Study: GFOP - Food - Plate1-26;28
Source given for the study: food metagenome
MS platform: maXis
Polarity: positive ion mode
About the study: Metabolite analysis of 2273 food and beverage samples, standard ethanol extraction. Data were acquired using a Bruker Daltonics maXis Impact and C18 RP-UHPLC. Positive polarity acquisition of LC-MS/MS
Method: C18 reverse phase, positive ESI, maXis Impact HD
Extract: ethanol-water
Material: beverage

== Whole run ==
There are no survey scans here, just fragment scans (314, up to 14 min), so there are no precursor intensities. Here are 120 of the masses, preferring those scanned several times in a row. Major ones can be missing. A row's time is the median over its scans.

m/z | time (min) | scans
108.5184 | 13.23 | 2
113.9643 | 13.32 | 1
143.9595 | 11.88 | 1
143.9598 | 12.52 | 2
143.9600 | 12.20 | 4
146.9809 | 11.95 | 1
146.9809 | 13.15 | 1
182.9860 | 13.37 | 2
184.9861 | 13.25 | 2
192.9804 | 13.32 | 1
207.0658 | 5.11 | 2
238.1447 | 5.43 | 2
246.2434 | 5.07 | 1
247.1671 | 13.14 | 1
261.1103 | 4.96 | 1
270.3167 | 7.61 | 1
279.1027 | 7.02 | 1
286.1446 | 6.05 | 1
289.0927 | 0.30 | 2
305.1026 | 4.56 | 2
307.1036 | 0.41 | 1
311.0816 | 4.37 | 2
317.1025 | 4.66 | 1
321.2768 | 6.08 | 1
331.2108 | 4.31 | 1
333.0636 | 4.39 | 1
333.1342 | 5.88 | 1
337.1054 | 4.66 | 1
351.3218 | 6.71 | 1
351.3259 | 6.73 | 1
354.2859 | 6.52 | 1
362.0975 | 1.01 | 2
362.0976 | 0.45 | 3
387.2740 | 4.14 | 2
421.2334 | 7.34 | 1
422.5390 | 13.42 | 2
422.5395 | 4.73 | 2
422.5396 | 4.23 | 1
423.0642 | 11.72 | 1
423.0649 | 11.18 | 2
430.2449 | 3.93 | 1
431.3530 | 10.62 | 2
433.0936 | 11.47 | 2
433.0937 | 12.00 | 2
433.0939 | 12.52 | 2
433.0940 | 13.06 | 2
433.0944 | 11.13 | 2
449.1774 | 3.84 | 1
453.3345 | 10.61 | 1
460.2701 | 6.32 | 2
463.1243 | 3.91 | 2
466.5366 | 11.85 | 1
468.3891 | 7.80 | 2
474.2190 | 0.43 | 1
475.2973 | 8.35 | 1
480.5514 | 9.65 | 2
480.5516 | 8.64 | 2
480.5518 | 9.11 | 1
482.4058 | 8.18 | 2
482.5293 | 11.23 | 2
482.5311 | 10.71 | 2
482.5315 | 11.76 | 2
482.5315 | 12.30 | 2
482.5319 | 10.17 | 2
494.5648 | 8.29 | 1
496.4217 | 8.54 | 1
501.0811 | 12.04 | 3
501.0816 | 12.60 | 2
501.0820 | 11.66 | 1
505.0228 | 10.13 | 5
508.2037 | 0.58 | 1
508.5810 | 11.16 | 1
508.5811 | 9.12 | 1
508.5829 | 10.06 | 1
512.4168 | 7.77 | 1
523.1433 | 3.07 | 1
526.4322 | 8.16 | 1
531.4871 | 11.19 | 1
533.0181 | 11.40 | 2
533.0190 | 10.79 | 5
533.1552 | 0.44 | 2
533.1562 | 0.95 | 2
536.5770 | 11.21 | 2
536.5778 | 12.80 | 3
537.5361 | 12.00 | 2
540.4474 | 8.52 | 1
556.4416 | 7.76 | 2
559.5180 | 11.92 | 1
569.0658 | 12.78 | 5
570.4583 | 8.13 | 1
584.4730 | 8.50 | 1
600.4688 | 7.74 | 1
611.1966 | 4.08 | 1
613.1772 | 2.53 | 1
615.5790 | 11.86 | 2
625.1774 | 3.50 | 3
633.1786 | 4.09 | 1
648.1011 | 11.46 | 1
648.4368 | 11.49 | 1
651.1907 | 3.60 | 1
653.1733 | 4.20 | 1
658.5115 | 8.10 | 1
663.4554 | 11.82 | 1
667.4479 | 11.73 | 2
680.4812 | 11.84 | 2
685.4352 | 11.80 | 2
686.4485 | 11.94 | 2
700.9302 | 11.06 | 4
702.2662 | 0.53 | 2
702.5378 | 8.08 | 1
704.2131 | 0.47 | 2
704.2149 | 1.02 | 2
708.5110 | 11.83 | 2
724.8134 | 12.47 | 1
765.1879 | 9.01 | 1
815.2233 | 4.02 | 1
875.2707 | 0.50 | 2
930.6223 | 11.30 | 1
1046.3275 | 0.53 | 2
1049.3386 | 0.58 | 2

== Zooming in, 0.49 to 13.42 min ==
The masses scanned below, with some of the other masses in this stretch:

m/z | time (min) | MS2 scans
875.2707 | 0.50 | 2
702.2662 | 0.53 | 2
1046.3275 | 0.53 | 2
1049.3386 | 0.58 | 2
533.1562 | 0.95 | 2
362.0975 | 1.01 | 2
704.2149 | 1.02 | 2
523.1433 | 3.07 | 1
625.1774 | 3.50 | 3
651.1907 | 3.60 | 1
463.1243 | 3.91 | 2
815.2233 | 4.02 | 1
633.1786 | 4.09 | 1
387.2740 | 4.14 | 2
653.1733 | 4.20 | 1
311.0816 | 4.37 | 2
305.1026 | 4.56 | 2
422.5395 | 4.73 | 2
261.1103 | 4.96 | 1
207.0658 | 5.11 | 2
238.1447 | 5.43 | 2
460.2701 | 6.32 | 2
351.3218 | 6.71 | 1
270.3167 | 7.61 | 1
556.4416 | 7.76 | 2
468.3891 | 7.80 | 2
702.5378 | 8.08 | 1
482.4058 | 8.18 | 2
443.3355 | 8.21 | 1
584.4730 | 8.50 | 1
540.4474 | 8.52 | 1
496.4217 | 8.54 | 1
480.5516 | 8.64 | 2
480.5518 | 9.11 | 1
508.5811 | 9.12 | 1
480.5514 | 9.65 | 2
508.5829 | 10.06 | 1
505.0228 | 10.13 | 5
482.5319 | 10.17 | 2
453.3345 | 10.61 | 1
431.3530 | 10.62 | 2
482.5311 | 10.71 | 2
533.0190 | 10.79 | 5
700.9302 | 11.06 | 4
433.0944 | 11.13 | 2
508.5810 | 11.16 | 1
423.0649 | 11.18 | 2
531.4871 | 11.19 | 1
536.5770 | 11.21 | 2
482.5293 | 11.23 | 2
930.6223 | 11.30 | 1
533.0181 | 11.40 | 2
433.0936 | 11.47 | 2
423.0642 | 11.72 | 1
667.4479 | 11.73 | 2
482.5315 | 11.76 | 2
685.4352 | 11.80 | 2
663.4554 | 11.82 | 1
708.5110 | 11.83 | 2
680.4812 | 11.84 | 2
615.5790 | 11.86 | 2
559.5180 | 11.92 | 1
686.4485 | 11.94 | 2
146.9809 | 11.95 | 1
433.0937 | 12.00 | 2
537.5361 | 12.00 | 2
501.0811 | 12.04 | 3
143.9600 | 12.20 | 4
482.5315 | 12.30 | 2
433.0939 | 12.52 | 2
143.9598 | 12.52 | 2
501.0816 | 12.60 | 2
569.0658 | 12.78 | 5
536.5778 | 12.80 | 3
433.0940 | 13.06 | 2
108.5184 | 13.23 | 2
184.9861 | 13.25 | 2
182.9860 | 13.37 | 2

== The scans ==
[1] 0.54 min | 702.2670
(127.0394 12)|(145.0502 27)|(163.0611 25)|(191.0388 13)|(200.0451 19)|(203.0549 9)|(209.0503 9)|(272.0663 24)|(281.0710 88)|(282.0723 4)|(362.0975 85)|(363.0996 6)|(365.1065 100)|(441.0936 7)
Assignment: Fragments with one fitting formula: 163.0611 C6H11O5+, 145.0502 C6H9O4+, 127.0394 C6H7O3+. Possible markers: 163.0611 (hexose oxonium).

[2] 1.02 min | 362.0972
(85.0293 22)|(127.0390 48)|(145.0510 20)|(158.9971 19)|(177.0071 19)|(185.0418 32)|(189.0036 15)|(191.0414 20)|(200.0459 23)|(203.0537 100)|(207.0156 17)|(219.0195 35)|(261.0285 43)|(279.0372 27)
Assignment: Fragments with one fitting formula: 85.0293 C4H5O2+.

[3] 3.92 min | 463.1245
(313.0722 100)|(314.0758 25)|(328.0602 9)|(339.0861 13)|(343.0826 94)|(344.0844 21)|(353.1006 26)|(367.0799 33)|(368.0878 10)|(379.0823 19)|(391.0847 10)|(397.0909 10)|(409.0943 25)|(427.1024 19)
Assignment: The ion is C22H23O11+. This scan alone may not settle the call.
Peak formulas, by exact mass: 409.0943 = C22H17O8+ loss of 3 H2O; 391.0847 = C22H15O7+; 379.0823 = C21H15O7+; 343.0826 = C18H15O7+; 313.0722 = C17H13O6+

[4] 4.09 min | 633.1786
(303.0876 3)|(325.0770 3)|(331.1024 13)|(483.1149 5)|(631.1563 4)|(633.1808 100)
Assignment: Likely Hesperidin, COc1ccc(C2CC(=O)c3c(O)cc(OC4OC(COC5OC(C)C(O)C(O)C5O)C(O)C(O)C4O)cc3O2)cc1O or a close isomer (C28H34O15, [M+Na]+).
Peak formulas, by exact mass: 633.1808 = C28H34NaO15+ (precursor); 331.1024 = C12H20NaO9+; 325.0770 = C9H18NaO11+; 303.0876 = C16H15O6+
Ranked candidates for C28H34O15 [M+Na]+: Hesperidin, COc1ccc(C2CC(=O)c3c(O)cc(OC4OC(COC5OC(C)C(O)C(O)C5O)C(O)C(O)C4O)cc3O2)cc1O 21%; Clematin, COc1cc(C2CC(=O)c3c(O)cc(OC4OC(COC5OC(C)C(O)C(O)C5O)C(O)C(O)C4O)cc3O2)ccc1O 9%; not listed 70%

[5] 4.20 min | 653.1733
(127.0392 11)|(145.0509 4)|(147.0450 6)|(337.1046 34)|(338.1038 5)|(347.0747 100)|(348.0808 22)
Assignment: The ion is C29H33O17+.

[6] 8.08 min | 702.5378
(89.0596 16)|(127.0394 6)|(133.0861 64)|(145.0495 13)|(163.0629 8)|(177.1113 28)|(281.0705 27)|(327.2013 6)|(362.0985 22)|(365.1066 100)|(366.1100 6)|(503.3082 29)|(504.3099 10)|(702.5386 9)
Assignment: Ion formula probably C35H76NO12+. This scan alone may not settle the call.

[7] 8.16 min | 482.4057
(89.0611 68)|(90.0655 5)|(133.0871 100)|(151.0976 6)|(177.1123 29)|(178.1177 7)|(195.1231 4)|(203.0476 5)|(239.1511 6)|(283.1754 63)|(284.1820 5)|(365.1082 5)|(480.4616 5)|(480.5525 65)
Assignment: Likely formula C25H52O7 ([M+NH4]+, ion C25H56NO7+). Likely class: Organooxygen compounds.
Peak formulas, by exact mass: 239.1511 = C10H23O6+; 195.1231 = C8H19O5+; 151.0976 = C6H15O4+
Ranked candidates for C25H52O7 [M+NH4]+: CCCCCCCCCCCCCOCCOCCOCCOCCOCCOCCO 28%; CCCCCCCCCCCC(C)OCCOCCOCCOCCOCCOCCO (in silico) 6%; not listed 66%

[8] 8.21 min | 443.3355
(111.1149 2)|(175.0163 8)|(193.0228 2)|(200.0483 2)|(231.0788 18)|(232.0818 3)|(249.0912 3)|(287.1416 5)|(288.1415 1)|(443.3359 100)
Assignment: The ion is C23H48NaO6+. This ion alone may not settle the call.

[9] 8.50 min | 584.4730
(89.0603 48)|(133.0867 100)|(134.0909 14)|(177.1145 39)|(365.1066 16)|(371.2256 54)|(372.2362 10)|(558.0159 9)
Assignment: [M+NH4]+ of C30H62O9; a weak lead is CCCCCCCCCCCCCCOCCOCCOCCOCCOCCOCCOCCOCCO or something close to it. This scan alone may not settle the call.
Peak formulas, by exact mass: 133.0867 = C6H13O3+; 89.0603 = C4H9O2+

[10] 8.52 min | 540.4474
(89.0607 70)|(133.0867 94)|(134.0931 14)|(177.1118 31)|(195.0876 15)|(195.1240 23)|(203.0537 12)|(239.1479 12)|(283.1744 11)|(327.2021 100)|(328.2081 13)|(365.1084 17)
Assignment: [M+NH4]+ of C28H58O8; a weak lead is CCCCCCCCCCCCCCOCCOCCOCCOCCOCCOCCOCCO or something close to it.
Peak formulas, by exact mass: 327.2021 = C14H31O8+; 195.1240 = C8H19O5+; 195.0876 = C7H15O6+

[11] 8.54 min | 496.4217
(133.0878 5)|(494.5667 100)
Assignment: Ion formula probably C26H58NO7+. This scan alone may not settle the call. Some main peaks are unassigned, so the spectrum may be mixed.

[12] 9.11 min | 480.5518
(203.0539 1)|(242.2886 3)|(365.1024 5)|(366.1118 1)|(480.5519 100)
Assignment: Ion formula probably C33H70N+.

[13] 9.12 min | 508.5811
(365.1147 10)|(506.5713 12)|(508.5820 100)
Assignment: Ion formula probably C35H74N+. This scan alone may not settle the call.

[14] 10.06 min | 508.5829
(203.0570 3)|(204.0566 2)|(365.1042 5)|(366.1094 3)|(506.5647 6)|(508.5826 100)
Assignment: The ion is C35H74N+. This scan alone may not settle the call.

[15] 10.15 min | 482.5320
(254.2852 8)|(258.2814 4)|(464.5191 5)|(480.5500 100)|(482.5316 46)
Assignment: Likely inorganic or metal-containing ion.

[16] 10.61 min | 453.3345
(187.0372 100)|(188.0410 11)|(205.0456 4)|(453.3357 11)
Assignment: Ion formula probably C28H46NaO3+.
Peak formulas, by exact mass: 453.3357 = C28H46NaO3+ (precursor); 187.0372 = C9H8NaO3+
Ranked candidates for C28H46O3 [M+Na]+: Cc1c(O)cc2c(c1C=O)OC(C)(CCCC(C)CCCC(C)CCCC(C)C)CC2 11%; Cc1cc(O)c(C=O)c2c1OC(C)(CCCC(C)CCCC(C)CCCC(C)C)CC2 10%; CC(=O)c1c(O)ccc2c1OC(C)(CCCC(C)CCCC(C)CCCC(C)C)CC2 6%; CC(=O)c1cc2c(cc1O)OC(C)(CCCC(C)CCCC(C)CCCC(C)C)CC2 4%; not listed 69%

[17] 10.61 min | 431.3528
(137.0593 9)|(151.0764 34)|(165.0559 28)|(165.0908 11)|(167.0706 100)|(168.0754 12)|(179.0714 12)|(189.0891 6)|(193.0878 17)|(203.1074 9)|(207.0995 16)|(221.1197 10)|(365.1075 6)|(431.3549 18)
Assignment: Likely formula C28H46O3 ([M+H]+, ion C28H47O3+).
Peak formulas, by exact mass: 431.3549 = C28H47O3+ (precursor); 203.1074 = C13H15O2+; 193.0878 = C11H13O3+; 179.0714 = C10H11O3+; 167.0706 = C9H11O3+; 165.0559 = C9H9O3+; 151.0764 = C9H11O2+
Ranked candidates for C28H46O3 [M+H]+: CC1=C(C)C2=C(CCC(C)(CCCC(C)CCCC(C)CCCC(C)C)O2)C(=O)C1=O 11%; CC(=CCC1=C(O)C(C)=C(C)C(=O)C1=O)CCCC(C)CCCC(C)CCCC(C)C 6%; Cc1c(O)cc2c(c1C)OC(C)(CCCC(C)CCCC(C)CCCC(C)C)CC2=O 5%; Cc1c(O)cc2c(c1C=O)OC(C)(CCCC(C)CCCC(C)CCCC(C)C)CC2 3%; not listed 75%

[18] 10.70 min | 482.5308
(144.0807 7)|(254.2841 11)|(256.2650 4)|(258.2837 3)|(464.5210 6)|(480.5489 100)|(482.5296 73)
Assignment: Likely inorganic or metal-containing ion.

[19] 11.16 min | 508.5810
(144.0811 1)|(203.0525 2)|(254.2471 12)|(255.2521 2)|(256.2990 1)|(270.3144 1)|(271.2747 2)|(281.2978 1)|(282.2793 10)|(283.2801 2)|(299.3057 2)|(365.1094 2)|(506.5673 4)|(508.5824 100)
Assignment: Ion formula probably C35H74N+. This scan alone may not settle the call.

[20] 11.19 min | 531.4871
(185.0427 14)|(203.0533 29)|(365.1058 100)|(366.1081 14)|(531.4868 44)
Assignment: The ion is C32H64N2NaO2+. This ion alone may not settle the call. Some main peaks are unassigned, so the spectrum may be mixed.

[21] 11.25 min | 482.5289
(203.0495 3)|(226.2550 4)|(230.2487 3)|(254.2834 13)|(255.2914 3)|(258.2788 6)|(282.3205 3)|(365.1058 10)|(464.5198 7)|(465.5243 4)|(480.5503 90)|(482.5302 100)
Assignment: Likely inorganic or metal-containing ion.

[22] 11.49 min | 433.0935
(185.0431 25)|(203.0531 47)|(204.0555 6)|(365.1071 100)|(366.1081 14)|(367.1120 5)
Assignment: Tentative formulas, best first: C19H22NaO8S+ 0.36.

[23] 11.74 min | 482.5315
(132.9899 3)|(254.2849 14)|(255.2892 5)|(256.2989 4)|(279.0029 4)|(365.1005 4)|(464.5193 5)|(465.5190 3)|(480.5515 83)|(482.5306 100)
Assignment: Likely inorganic or metal-containing ion.

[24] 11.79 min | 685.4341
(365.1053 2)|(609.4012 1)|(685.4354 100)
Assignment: Ion formula probably C42H63NaO4P+. This ion alone may not settle the call.

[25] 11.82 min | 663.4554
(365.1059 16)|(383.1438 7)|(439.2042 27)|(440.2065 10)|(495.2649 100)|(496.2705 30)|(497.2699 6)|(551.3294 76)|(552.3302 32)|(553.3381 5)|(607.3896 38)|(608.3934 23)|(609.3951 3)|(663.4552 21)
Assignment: Putatively Tris(2,4-di-tert-butylphenyl)phosphate (C42H63O4P, [M+H]+): CC(C)(C)c1ccc(OP(=O)(Oc2ccc(C(C)(C)C)cc2C(C)(C)C)Oc2ccc(C(C)(C)C)cc2C(C)(C)C)c(C(C)(C)C)c1.
Peak formulas, by exact mass: 663.4552 = C42H64O4P+ (precursor); 551.3294 = C34H48O4P+; 439.2042 = C26H32O4P+; 383.1438 = C22H24O4P+

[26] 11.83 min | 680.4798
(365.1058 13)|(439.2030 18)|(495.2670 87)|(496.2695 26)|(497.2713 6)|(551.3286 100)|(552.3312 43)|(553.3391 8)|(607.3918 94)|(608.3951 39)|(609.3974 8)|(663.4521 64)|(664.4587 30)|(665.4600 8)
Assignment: Appears at about the same time as scan 25, and the two masses fit one molecule, C42H63O4P, as [M+H]+ there and [M+NH4]+ here. That would make the ion C42H67NO4P+.

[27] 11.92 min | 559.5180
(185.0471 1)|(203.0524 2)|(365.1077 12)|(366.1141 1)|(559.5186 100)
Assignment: The ion is C34H68N2NaO2+. This ion alone may not settle the call.

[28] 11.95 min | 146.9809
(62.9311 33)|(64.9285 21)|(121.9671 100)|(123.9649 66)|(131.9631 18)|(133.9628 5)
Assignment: Likely inorganic or metal-containing ion.

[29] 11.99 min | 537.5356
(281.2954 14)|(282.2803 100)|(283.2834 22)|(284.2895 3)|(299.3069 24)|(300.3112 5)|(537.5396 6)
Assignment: [M+H]+ of C34H68N2O2; a weak lead is N-[2-(hexadecanoylamino)ethyl]hexadecanamide, CCCCCCCCCCCCCCCC(=O)NCCNC(=O)CCCCCCCCCCCCCCC or something close to it.
Peak formulas, by exact mass: 537.5396 = C34H69N2O2+ (precursor); 299.3069 = C18H39N2O+; 282.2803 = C18H36NO+

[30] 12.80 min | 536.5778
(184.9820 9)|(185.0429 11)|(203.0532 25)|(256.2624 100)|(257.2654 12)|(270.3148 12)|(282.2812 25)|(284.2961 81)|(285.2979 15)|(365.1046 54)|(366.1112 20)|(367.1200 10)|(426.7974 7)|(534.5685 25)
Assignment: Ion formula probably C36H74NO+.

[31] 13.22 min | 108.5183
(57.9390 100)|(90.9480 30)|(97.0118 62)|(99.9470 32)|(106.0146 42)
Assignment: Likely inorganic or metal-containing ion. This scan alone may not settle the call.

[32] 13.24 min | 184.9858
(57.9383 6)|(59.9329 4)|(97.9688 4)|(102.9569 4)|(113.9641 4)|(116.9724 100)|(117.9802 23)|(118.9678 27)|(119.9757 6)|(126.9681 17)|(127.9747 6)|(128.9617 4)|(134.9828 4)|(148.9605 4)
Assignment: Likely inorganic or metal-containing ion.

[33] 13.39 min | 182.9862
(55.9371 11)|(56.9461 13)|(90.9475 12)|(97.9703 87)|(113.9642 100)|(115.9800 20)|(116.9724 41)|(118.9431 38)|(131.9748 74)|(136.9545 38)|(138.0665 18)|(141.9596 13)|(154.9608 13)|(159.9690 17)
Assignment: Likely inorganic or metal-containing ion.

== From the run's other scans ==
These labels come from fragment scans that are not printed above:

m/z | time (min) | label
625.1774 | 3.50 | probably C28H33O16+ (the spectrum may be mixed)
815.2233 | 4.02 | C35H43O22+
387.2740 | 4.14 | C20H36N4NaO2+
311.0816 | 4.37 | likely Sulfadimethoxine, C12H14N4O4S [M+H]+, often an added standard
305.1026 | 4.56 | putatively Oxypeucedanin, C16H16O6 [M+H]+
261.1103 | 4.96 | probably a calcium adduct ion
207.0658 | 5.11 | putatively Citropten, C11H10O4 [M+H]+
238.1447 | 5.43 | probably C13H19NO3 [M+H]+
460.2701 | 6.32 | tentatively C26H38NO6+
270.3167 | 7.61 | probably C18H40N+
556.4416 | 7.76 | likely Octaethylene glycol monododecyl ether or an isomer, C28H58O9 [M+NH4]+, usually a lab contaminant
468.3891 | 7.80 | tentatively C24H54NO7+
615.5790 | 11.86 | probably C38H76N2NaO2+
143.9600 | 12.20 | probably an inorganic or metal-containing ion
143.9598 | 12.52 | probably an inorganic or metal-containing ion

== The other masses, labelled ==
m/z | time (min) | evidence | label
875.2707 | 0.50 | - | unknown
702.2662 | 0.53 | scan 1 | unknown
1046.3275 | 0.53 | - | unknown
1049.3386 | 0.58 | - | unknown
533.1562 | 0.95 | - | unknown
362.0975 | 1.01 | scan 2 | unknown
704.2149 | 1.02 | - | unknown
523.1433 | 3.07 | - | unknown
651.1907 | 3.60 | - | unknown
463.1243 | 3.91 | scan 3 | probably C22H23O11+
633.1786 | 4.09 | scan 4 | likely Hesperidin or an isomer, C28H34O15 [M+Na]+
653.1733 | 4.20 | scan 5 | probably C29H33O17+
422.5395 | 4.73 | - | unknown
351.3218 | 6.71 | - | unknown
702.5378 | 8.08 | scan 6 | tentatively C35H76NO12+
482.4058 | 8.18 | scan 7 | probably C25H52O7 [M+NH4]+
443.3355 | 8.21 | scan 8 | probably C23H48NaO6+
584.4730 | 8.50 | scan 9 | tentatively CCCCCCCCCCCCCCOCCOCCOCCOCCOCCOCCOCCOCCO or an isomer, C30H62O9 [M+NH4]+, usually a lab contaminant
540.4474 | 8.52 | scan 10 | tentatively CCCCCCCCCCCCCCOCCOCCOCCOCCOCCOCCOCCO or an isomer, C28H58O8 [M+NH4]+, usually a lab contaminant
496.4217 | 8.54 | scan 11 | tentatively C26H58NO7+ (the spectrum may be mixed)
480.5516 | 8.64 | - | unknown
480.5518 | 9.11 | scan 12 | tentatively C33H70N+
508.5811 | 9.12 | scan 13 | tentatively C35H74N+
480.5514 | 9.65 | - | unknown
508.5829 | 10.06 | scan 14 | probably C35H74N+
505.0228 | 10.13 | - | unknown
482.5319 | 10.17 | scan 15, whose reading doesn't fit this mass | unknown
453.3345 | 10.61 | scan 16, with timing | probably [M+Na]+ of the molecule that gives 431.3530 (C28H46O3)
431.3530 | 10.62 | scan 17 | probably C28H46O3 [M+H]+
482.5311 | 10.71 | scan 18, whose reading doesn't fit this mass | unknown
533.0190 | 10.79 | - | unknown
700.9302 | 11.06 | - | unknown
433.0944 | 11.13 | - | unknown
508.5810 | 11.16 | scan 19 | tentatively C35H74N+
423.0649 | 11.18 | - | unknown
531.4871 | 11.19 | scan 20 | probably C32H64N2NaO2+ (the spectrum may be mixed)
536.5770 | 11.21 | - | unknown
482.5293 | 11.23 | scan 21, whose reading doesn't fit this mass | unknown
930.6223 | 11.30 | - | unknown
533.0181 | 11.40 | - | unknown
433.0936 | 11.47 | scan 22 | unknown
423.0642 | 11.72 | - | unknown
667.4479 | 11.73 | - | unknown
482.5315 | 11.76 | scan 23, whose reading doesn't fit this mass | unknown
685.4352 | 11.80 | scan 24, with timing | probably [M+Na]+ of the molecule that gives 663.4554 (putatively Tris(2,4-di-tert-butylphenyl)phosphate), usually a lab contaminant
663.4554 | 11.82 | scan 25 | putatively Tris(2,4-di-tert-butylphenyl)phosphate, C42H63O4P [M+H]+, usually a lab contaminant
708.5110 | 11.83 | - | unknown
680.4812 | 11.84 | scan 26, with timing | probably [M+NH4]+ of the molecule that gives 663.4554 (putatively Tris(2,4-di-tert-butylphenyl)phosphate), usually a lab contaminant
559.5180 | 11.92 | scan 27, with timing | probably [M+Na]+ of the molecule that gives 537.5361 (tentatively N-[2-(hexadecanoylamino)ethyl]hexadecanamide or an isomer), usually a lab contaminant
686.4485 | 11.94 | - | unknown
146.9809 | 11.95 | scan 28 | probably an inorganic or metal-containing ion
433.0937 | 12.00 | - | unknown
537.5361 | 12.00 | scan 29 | tentatively N-[2-(hexadecanoylamino)ethyl]hexadecanamide or an isomer, C34H68N2O2 [M+H]+, usually a lab contaminant
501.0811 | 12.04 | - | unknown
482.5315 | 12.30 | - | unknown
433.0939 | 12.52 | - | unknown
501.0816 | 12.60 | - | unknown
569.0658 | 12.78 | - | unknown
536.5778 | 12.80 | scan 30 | tentatively C36H74NO+
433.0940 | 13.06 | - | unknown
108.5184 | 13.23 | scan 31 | probably an inorganic or metal-containing ion
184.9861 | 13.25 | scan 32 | probably an inorganic or metal-containing ion
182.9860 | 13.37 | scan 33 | probably an inorganic or metal-containing ion

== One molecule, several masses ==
- At 10.62 min, 2 masses probably come from one molecule, C28H46O3: 431.3530 [M+H]+ and 453.3345 [M+Na]+.
- At 11.82 min, 3 masses probably come from one molecule, putatively Tris(2,4-di-tert-butylphenyl)phosphate (C42H63O4P), usually a lab contaminant: 663.4554 [M+H]+, 685.4352 [M+Na]+ and 680.4812 [M+NH4]+.
- At 12.00 min, 2 masses probably come from one molecule, tentatively N-[2-(hexadecanoylamino)ethyl]hexadecanamide or an isomer (C34H68N2O2), usually a lab contaminant: 537.5361 [M+H]+ and 559.5180 [M+Na]+.